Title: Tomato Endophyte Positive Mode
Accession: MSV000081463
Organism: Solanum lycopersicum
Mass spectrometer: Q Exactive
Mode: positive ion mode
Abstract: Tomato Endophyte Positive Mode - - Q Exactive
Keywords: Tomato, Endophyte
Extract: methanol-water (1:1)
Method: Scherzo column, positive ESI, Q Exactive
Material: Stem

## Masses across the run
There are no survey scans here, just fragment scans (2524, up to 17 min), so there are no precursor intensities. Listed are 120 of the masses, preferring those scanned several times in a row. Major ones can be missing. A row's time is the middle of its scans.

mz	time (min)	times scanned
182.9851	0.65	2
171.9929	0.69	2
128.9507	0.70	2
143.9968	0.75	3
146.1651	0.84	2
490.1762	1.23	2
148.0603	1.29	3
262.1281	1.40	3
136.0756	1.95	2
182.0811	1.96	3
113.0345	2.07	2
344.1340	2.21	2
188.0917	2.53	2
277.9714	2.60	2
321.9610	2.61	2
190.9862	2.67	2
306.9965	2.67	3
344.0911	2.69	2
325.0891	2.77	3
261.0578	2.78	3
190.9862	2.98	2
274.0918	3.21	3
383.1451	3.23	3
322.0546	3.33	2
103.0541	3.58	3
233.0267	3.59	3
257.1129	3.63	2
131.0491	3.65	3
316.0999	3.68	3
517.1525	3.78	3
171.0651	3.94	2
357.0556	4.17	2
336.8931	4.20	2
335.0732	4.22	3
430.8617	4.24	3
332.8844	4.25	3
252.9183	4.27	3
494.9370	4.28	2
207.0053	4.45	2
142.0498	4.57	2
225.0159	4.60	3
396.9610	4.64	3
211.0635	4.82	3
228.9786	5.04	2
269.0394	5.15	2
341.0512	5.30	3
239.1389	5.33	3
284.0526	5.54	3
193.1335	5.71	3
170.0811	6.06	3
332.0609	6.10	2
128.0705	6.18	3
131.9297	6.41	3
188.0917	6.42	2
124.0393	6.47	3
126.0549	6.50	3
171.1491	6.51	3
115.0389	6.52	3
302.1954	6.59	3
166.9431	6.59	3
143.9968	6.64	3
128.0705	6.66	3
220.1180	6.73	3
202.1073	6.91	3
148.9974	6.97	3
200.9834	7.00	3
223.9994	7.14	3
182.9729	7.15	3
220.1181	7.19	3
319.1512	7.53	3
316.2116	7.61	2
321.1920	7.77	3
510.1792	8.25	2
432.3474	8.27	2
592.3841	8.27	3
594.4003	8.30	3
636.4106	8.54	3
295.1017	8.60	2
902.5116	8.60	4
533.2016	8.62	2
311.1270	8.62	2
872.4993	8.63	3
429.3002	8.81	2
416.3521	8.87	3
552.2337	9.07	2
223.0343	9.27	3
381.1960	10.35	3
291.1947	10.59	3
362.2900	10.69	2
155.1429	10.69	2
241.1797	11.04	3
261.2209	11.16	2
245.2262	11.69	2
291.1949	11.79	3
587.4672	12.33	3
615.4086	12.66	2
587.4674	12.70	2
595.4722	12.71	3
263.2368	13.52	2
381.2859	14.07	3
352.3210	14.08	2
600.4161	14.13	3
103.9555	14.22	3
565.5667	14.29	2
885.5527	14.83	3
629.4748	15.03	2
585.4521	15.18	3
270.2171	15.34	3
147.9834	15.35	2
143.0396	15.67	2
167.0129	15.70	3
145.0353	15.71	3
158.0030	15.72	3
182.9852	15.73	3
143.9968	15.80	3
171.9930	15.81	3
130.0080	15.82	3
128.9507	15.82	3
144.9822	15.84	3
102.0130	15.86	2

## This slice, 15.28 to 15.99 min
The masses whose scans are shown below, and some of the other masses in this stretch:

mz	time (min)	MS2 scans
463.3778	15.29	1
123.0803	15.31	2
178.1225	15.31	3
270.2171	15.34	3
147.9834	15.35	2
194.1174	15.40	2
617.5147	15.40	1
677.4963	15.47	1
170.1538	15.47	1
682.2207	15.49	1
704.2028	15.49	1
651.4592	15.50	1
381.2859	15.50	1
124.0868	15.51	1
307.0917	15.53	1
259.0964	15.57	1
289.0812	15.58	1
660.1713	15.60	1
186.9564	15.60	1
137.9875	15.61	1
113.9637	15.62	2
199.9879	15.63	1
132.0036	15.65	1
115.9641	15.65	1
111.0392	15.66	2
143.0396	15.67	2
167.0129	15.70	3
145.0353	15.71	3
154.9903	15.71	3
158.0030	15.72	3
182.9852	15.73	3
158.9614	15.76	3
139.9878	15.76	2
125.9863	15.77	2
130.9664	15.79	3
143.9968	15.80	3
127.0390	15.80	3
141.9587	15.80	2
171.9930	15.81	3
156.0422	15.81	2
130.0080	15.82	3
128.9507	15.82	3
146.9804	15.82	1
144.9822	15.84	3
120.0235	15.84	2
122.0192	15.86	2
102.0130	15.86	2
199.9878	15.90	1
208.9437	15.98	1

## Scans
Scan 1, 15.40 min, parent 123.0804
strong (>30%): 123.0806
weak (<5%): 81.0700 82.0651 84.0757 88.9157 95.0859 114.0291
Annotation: Composition C8H11O+; not identified further.

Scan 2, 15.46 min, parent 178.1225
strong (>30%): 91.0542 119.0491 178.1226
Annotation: Composition C11H16NO+; not identified further. Estimated probability 1.00.
Annotated peaks:
178.1226 = C11H16NO+ (precursor)
119.0491 = C8H7O+ (loss of C3H9N)
91.0542 = C7H7+ (loss of C4H9NO)
Ranked candidates for C11H16NO [M]+:
trimethyl(phenacyl)azanium, C[N+](C)(C)CC(=O)c1ccccc1 28%
(2-formylphenyl)methyl-trimethylazanium, C[N+](C)(C)Cc1ccccc1C=O 18%
[(E)-2-(4-hydroxyphenyl)ethenyl]-trimethylazanium, C[N+](C)(C)C=Cc1ccc(O)cc1 13%
trimethyl-(4-methylbenzoyl)azanium, Cc1ccc(C(=O)[N+](C)(C)C)cc1 5%
not listed 36%

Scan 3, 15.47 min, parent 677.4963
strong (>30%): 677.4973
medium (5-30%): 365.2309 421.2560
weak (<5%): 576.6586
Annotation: Tentative composition C38H70NaO8+. This ion alone may not settle the call. Estimated probability 0.77.
Annotated peaks:
677.4973 = C38H70NaO8+ (precursor)
421.2560 = C22H38NaO6+

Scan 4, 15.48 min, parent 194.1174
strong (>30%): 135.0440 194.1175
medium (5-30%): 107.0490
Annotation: Composition C11H16NO2+; not identified further. Estimated probability 0.99.
Annotated peaks:
194.1175 = C11H16NO2+ (precursor)
135.0440 = C8H7O2+ (loss of C3H9N)
107.0490 = C7H7O+ (loss of C4H9NO)

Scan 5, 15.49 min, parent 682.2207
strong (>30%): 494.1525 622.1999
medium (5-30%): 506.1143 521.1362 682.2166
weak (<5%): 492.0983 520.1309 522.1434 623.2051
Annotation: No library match. Ranked ion formulas (unconfirmed): C27H40NO19+, score 0.20. Neutral losses: C2H4O2 to 622.1999.

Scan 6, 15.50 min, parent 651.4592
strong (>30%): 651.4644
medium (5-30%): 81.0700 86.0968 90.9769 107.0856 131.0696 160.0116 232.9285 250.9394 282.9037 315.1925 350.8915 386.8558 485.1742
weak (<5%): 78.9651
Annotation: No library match. No confident formula. Fragments with one fitting formula: 107.0856 C8H11+, 86.0968 C5H12N+, 81.0700 C6H9+. Commonly read as 86.0968 (leucine or isoleucine immonium), though other structures fit.

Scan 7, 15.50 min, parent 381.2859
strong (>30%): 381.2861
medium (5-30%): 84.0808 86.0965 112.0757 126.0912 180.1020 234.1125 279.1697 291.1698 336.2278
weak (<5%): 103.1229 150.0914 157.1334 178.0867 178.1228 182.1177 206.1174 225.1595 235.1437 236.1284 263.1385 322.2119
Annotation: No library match. Ranked ion formulas (unconfirmed): C20H37N4O3+, score 0.15. Neutral losses: C2H7N to 336.2278, C3H9N to 322.2119. Fragments with one fitting formula: 150.0914 C9H12NO+, 112.0757 C6H10NO+, 103.1229 C5H15N2+, 86.0965 C5H12N+, 84.0808 C5H10N+. Commonly read as 86.0965 (leucine or isoleucine immonium), 84.0808 (lysine or pipecolate immonium), though other structures fit.

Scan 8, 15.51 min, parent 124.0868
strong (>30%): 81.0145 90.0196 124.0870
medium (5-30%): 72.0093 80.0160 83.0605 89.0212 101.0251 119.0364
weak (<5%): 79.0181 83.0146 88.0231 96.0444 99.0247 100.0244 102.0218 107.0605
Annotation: C6H10N3+; most likely C6H9N3 as [M+H]+. No structure assigned. Some main peaks are unassigned, so the spectrum may be mixed.

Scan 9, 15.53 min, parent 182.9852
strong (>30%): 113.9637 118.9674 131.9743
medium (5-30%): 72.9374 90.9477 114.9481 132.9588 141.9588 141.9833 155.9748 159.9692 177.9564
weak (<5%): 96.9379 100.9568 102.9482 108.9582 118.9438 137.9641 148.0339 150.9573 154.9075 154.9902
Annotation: Likely inorganic or metal-containing ion. Estimated probability 0.80.

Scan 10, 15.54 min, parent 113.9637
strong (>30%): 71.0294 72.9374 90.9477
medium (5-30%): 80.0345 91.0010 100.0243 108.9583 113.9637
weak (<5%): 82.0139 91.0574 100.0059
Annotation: Reads as iron adduct ion (FeC2H4NO+). Estimated probability 0.97.

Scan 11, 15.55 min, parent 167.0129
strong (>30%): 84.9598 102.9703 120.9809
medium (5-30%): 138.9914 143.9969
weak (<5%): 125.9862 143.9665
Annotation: Likely inorganic or metal-containing ion. Estimated probability 0.80.

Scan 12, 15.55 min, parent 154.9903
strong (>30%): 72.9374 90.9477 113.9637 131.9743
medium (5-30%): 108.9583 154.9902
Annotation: Likely inorganic or metal-containing ion. Estimated probability 0.80.

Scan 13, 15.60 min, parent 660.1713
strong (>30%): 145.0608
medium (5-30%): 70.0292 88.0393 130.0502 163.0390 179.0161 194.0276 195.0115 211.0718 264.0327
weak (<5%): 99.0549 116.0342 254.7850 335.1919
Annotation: Tentative composition C26H34N3O15S+. Estimated probability 0.88. Class: Carboxylic acids and derivatives. A better scan would help confirm this.
Annotated peaks:
264.0327 = C12H10NO4S+
211.0718 = C9H11N2O4+
195.0115 = C9H7O3S+
194.0276 = C9H8NO2S+
179.0161 = C9H7O2S+
163.0390 = C9H7O3+
145.0608 = C5H9N2O3+
130.0502 = C5H8NO3+
116.0342 = C4H6NO3+
99.0549 = C4H7N2O+
88.0393 = C3H6NO2+
70.0292 = C3H4NO+

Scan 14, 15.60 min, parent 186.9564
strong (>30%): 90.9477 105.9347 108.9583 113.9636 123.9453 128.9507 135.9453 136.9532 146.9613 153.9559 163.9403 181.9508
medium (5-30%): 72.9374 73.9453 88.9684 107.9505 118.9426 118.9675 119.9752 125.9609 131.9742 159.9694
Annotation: Likely inorganic or metal-containing ion. Estimated probability 0.80.

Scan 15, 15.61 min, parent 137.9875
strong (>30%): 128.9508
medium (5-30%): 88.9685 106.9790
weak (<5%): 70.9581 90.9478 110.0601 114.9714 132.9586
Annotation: Likely inorganic or metal-containing ion. Estimated probability 0.80.

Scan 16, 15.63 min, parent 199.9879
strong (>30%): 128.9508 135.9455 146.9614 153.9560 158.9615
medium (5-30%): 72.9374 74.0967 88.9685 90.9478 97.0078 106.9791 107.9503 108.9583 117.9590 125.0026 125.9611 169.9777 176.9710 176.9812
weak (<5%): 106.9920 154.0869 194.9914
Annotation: Likely inorganic or metal-containing ion. Estimated probability 0.80.

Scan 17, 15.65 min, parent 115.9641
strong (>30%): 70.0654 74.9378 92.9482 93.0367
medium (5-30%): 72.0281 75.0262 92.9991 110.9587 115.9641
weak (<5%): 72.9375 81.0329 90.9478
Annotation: Likely inorganic or metal-containing ion. Estimated probability 0.80.

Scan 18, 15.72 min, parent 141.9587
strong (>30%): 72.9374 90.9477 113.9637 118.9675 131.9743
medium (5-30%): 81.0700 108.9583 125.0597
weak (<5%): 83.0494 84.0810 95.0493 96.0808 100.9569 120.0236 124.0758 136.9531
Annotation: Likely inorganic or metal-containing ion. Estimated probability 0.80.

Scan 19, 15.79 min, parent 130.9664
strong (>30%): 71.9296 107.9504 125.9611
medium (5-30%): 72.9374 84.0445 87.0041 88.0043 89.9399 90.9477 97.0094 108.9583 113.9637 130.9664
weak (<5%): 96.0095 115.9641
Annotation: Likely inorganic or metal-containing ion. Estimated probability 0.80.

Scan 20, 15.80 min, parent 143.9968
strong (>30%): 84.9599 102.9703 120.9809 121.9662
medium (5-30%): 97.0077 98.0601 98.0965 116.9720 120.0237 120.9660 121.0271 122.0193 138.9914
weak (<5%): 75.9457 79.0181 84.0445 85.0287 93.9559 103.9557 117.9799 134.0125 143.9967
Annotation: Likely inorganic or metal-containing ion. Estimated probability 0.80.

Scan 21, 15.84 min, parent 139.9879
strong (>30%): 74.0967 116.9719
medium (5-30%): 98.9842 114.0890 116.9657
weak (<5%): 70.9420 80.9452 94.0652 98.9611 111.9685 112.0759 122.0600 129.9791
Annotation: Likely inorganic or metal-containing ion. A better scan would help confirm this. Estimated probability 0.78.

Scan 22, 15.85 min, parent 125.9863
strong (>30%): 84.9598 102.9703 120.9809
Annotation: Reads as calcium adduct ion (CaC3H4NO2+). Estimated probability 0.65.

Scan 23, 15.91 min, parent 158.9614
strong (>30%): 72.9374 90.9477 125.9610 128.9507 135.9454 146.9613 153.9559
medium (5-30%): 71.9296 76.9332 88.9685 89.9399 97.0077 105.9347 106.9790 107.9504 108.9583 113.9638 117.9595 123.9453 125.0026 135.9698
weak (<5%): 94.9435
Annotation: Likely salt cluster ion. Estimated probability 0.80.

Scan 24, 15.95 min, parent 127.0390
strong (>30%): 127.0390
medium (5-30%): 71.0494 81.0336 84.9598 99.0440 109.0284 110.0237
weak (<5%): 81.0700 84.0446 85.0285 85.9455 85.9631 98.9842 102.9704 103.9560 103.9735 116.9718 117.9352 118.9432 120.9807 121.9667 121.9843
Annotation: Composition C6H7O3+; not identified further. A better scan would help confirm this. Estimated probability 0.98.
Annotated peaks:
127.0390 = C6H7O3+ (precursor)
109.0284 = C6H5O2+ (loss of H2O)
99.0440 = C5H7O2+ (loss of CO)
85.0285 = C4H5O2+ (loss of C2H2O)
81.0336 = C5H5O+ (loss of CH2O2)
71.0494 = C4H7O+ (loss of C2O2)

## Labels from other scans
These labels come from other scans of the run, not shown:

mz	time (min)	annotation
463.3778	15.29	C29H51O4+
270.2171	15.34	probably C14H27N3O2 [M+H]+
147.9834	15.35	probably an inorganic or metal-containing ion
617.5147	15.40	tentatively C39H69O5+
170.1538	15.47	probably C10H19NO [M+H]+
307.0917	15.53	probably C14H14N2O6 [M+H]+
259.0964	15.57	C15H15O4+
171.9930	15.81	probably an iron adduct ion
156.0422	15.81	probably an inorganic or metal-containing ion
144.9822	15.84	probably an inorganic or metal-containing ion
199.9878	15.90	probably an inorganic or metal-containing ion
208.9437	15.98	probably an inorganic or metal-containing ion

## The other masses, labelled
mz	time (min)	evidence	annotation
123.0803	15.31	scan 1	probably C8H11O+
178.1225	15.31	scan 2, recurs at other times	C11H16NO+ (perhaps background, or a peak's tail)
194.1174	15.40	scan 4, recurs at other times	C11H16NO2+ (perhaps background, or a peak's tail)
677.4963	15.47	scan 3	tentatively C38H70NaO8+
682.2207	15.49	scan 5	unknown
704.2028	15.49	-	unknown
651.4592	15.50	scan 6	unknown
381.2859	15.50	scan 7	unknown
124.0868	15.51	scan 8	probably C6H9N3 [M+H]+ (the spectrum may be mixed)
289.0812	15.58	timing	probably [M+H-H2O]+ of the molecule that gives 307.0917 (C14H14N2O6)
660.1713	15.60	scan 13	tentatively C26H34N3O15S+
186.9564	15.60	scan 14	probably an inorganic or metal-containing ion
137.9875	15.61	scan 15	probably an inorganic or metal-containing ion
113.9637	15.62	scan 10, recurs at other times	probably an iron adduct ion (perhaps background, or a peak's tail)
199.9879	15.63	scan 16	probably an inorganic or metal-containing ion
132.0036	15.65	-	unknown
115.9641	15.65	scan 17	probably an inorganic or metal-containing ion
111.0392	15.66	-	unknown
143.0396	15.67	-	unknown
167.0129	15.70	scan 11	probably an inorganic or metal-containing ion
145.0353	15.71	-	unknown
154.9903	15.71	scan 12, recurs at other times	probably an inorganic or metal-containing ion (perhaps background, or a peak's tail)
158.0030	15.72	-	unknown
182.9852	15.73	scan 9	probably an inorganic or metal-containing ion
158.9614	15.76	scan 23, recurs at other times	probably a salt cluster ion (perhaps background, or a peak's tail)
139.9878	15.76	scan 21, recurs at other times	probably an inorganic or metal-containing ion (perhaps background, or a peak's tail)
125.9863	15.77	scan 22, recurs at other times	probably a calcium adduct ion (perhaps background, or a peak's tail)
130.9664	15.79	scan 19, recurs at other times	probably an inorganic or metal-containing ion (perhaps background, or a peak's tail)
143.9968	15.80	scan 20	probably an inorganic or metal-containing ion
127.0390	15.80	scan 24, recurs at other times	probably C6H7O3+ (perhaps background, or a peak's tail)
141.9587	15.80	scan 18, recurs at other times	probably an inorganic or metal-containing ion (perhaps background, or a peak's tail)
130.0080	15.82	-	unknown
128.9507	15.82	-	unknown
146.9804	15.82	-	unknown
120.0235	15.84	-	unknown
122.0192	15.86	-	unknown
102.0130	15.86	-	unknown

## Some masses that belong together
- At 15.53 min, 2 masses probably come from one molecule, C14H14N2O6: 307.0917 [M+H]+ and 289.0812 [M+H-H2O]+.